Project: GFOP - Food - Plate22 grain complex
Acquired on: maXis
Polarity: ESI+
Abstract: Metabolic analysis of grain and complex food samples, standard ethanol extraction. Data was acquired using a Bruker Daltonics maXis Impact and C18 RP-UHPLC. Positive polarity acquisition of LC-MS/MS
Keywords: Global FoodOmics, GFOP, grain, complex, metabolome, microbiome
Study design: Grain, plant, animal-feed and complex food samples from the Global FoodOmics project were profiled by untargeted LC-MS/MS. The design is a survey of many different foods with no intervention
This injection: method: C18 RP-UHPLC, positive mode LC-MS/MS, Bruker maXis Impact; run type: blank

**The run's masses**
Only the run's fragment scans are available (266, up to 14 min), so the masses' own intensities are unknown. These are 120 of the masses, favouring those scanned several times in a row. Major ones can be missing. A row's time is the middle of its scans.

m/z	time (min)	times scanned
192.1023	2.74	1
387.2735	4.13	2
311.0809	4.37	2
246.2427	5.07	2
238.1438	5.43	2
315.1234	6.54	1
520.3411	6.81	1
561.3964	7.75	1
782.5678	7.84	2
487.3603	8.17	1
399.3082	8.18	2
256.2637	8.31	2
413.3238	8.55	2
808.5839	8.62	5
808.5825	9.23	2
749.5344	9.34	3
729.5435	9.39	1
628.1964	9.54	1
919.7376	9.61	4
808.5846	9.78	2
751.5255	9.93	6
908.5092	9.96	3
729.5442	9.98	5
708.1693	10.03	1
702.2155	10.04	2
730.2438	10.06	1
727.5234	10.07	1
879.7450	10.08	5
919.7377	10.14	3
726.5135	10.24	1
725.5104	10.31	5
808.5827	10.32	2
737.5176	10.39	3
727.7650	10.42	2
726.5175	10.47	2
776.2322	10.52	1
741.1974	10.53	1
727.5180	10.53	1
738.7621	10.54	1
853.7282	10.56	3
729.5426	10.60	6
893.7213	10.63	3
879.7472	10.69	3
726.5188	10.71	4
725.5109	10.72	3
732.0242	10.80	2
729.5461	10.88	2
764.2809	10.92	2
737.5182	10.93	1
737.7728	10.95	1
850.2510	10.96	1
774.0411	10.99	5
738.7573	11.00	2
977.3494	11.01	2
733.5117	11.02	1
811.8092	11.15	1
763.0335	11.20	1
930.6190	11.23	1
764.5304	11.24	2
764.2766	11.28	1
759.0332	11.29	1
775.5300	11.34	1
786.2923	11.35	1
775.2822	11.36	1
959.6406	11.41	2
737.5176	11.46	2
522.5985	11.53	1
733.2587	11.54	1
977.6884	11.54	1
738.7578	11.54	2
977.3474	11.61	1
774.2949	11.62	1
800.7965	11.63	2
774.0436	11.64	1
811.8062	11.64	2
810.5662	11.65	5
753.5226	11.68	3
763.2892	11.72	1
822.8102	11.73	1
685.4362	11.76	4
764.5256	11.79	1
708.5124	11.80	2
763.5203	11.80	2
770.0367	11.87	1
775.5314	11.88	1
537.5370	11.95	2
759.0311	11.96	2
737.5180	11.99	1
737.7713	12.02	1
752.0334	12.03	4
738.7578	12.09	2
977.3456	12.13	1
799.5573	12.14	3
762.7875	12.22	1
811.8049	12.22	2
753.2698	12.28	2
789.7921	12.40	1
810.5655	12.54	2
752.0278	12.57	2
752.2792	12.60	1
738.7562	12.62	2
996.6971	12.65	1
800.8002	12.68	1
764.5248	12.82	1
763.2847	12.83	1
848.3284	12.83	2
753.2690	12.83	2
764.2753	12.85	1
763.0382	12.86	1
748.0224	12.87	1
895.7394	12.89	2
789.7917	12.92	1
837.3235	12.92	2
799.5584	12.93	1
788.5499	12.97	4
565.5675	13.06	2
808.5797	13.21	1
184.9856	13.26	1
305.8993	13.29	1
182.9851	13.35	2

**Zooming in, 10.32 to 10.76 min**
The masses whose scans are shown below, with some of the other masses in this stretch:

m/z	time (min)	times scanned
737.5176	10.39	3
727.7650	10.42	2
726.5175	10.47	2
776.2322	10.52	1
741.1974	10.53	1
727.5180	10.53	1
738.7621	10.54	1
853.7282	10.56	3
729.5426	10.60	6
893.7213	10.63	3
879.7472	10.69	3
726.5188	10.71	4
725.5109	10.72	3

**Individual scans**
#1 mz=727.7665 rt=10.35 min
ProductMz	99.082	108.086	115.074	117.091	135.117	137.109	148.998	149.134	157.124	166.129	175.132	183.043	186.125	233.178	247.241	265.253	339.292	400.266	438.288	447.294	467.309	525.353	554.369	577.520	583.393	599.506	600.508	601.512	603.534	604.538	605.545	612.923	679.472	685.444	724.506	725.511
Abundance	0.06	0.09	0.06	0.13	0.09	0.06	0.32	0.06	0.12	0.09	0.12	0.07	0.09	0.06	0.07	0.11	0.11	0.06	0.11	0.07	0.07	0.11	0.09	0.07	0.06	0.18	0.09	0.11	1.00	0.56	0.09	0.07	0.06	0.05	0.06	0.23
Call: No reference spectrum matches. No confident formula. Small ions: 135.117 C10H15+, 117.091 C6H13O2+.

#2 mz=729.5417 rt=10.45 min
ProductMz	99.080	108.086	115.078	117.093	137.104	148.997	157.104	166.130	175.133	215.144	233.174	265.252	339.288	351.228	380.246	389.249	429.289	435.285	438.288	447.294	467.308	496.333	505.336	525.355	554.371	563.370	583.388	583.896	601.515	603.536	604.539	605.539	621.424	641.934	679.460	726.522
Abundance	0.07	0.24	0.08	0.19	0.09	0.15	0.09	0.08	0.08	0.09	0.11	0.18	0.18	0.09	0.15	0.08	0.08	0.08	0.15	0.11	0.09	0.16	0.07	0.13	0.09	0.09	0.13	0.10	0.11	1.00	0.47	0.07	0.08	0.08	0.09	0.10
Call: Likely formula C41H77O8P ([M+H]+, ion C41H78O8P+).
Assigned peaks: 603.536 C39H71O4+; 563.370 C29H56O8P+; 389.249 C27H33O2+; 380.246 C22H37O3P+•; 351.228 C17H36O5P+; 339.288 C21H39O3+; 265.252 C18H33O+; 233.174 C12H25O4+; 215.144 C15H19O+; 175.133 C9H19O3+; 99.080 C6H11O+

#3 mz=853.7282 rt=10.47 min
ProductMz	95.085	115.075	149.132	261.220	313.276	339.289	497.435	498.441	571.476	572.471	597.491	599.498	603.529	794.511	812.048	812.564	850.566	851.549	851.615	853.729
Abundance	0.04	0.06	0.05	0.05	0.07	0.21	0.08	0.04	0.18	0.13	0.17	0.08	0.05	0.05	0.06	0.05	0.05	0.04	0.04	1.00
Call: Ion formula probably C55H97O6+.

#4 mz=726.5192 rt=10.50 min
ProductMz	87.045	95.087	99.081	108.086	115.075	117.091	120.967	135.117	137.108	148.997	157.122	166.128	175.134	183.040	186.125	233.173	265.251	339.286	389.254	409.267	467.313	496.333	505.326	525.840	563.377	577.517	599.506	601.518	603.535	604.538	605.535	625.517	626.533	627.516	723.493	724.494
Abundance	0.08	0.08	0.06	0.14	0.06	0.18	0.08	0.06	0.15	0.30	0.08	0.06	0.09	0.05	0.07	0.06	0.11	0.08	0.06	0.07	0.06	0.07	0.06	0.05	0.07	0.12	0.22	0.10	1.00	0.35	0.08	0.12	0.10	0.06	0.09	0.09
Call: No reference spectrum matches. No confident formula. Small ions: 157.122 C9H17O2+, 137.108 C8H13N2+, 135.117 C10H15+, 117.091 C6H13O2+, 115.075 C6H11O2+, 99.081 C6H11O+.

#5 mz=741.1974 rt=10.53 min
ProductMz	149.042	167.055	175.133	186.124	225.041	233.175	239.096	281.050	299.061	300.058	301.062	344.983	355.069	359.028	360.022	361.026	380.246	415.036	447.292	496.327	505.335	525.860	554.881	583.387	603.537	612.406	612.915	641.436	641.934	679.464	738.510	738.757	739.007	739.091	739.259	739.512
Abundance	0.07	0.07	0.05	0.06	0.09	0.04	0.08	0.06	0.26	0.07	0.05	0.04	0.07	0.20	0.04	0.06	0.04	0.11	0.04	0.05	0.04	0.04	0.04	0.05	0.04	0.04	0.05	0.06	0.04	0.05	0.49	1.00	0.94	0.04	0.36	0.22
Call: Reads as siloxane background ion. This scan alone may not settle the call.

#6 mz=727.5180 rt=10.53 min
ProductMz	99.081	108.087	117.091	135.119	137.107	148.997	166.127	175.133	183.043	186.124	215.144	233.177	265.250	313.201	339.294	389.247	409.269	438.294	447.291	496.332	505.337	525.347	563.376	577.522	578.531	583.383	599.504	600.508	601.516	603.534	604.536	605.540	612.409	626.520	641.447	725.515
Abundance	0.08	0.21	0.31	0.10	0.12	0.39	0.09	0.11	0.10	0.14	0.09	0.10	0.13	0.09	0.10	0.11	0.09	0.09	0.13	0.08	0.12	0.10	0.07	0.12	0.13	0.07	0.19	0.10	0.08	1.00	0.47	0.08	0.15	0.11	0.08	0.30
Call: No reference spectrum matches. No confident formula. Small ions: 137.107 C8H13N2+, 99.081 C6H11O+.

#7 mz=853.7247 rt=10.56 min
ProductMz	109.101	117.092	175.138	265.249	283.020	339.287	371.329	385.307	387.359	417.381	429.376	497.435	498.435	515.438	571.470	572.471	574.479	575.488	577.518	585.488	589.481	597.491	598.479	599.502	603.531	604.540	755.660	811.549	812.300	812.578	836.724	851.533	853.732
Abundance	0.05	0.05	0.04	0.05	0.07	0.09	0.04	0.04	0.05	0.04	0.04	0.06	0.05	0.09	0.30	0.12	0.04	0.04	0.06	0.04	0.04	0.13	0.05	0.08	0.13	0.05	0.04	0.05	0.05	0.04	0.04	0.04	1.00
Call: Composition C55H97O6+; not identified further. This scan alone may not settle the call.

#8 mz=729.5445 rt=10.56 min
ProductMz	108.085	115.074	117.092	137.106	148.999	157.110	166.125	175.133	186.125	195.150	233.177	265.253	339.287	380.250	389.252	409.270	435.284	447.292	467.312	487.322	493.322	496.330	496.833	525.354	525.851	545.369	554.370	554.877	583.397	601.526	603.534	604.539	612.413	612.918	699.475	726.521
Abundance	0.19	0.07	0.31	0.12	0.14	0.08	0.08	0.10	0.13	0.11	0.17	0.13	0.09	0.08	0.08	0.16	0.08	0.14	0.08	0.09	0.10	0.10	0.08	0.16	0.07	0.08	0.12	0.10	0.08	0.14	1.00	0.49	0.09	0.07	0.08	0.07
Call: Likely formula C41H77O8P ([M+H]+, ion C41H78O8P+).
Assigned peaks: 603.534 C39H71O4+; 467.312 C23H48O7P+; 409.270 C20H42O6P+; 265.253 C18H33O+; 175.133 C9H19O3+; 148.999 C4H6O4P+; 117.092 C6H13O2+

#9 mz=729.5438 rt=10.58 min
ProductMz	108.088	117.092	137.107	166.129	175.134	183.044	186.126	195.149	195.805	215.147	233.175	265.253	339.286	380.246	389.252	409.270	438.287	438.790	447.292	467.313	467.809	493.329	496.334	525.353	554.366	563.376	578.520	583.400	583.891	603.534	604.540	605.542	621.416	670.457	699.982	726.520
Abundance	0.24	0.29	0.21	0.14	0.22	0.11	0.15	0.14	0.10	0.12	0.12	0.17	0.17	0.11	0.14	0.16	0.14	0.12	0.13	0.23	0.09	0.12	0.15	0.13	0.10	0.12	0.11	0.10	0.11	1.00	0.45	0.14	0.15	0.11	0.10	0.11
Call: Likely formula C41H77O8P ([M+H]+, ion C41H78O8P+).

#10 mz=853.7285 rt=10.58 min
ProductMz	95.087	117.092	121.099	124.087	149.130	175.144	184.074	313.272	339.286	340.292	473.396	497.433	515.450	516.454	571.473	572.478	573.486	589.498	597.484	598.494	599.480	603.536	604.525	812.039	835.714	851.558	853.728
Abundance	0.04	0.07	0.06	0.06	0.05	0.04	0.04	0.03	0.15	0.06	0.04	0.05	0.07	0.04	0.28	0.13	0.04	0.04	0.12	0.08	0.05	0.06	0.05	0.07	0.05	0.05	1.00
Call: Ion formula probably C55H97O6+.
Assigned peaks: 853.728 C55H97O6+ precursor; 835.714 C55H95O5+; 604.525 C42H68O2+•; 603.536 C39H71O4+; 598.494 C39H66O4+•; 573.486 C37H65O4+; 571.473 C37H63O4+; 516.454 C34H60O3+•; 497.433 C34H57O2+; 313.272 C19H37O3+; 117.092 C6H13O2+

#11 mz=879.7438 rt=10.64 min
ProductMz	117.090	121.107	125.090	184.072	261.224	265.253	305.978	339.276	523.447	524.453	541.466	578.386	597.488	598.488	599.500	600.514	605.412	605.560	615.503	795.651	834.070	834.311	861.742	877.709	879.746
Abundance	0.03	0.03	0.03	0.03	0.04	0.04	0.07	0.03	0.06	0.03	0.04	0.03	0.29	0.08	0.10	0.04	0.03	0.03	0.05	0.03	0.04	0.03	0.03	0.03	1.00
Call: Likely formula C57H98O6 ([M+H]+, ion C57H99O6+).

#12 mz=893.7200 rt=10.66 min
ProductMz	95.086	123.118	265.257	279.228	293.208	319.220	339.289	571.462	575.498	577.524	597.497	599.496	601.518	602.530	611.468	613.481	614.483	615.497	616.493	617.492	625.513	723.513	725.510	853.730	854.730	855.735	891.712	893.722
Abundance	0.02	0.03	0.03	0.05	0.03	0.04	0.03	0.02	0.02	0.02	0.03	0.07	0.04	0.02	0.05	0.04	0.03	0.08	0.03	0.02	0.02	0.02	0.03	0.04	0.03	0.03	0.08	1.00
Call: Ion formula probably C55H98NaO7+. The call may need more than this one scan.

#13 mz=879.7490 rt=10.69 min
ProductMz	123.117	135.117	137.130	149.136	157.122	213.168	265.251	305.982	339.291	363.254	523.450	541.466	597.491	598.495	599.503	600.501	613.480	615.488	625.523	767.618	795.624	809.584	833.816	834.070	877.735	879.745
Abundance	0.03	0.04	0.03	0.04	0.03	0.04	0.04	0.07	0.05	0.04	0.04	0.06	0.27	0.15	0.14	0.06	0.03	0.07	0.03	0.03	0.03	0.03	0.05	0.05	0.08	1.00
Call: Likely formula C57H98O6 ([M+H]+, ion C57H99O6+). This scan alone may not settle the call.
Assigned peaks: 879.745 C57H99O6+ precursor; 767.618 C49H83O6+; 613.480 C39H65O5+; 599.503 C39H67O4+; 598.495 C39H66O4+•; 597.491 C39H65O4+; 523.450 C36H59O2+; 363.254 C22H35O4+; 339.291 C21H39O3+; 157.122 C9H17O2+; 135.117 C10H15+; 123.117 C9H15+

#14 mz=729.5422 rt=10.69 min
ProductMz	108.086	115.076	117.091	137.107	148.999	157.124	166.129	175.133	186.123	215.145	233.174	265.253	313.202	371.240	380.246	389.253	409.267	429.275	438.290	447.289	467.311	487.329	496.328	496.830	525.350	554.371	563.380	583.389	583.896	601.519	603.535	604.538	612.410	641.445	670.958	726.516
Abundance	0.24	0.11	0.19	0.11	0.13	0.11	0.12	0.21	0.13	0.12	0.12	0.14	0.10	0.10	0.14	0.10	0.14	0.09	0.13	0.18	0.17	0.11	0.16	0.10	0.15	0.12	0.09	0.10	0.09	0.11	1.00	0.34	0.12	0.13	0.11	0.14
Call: Likely formula C41H77O8P ([M+H]+, ion C41H78O8P+).

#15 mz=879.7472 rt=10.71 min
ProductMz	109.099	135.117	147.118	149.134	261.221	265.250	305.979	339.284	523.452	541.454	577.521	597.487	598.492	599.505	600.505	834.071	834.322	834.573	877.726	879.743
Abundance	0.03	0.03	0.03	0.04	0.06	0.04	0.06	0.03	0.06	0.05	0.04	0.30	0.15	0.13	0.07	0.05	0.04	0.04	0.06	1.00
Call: Likely formula C57H98O6 ([M+H]+, ion C57H99O6+). Likely class: Glycerolipids. This scan alone may not settle the call.
Assigned peaks: 879.743 C57H99O6+ precursor; 599.505 C39H67O4+; 597.487 C39H65O4+; 577.521 C37H69O4+; 523.452 C36H59O2+; 261.221 C18H29O+; 147.118 C11H15+; 135.117 C10H15+

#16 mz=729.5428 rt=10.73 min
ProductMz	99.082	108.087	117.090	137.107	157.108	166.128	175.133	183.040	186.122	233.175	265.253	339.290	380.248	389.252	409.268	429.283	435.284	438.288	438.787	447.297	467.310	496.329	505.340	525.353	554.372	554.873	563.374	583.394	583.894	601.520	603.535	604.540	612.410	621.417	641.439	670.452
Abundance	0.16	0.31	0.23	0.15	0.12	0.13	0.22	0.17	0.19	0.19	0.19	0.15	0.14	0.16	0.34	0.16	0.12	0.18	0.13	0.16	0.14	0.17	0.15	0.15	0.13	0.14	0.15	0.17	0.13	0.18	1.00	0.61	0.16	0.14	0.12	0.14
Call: Likely formula C41H77O8P ([M+H]+, ion C41H78O8P+).

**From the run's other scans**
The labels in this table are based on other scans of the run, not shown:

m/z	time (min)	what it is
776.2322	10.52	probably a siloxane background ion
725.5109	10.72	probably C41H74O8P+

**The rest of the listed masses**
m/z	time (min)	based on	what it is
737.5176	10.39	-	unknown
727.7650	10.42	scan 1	unknown
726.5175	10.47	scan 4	unknown
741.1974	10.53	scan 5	probably a siloxane background ion
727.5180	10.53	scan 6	unknown
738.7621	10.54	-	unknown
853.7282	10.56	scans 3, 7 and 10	tentatively C55H97O6+
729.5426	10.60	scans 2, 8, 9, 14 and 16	probably C41H77O8P [M+H]+
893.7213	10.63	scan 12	tentatively C55H98NaO7+
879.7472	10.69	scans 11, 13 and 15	probably C57H98O6 [M+H]+
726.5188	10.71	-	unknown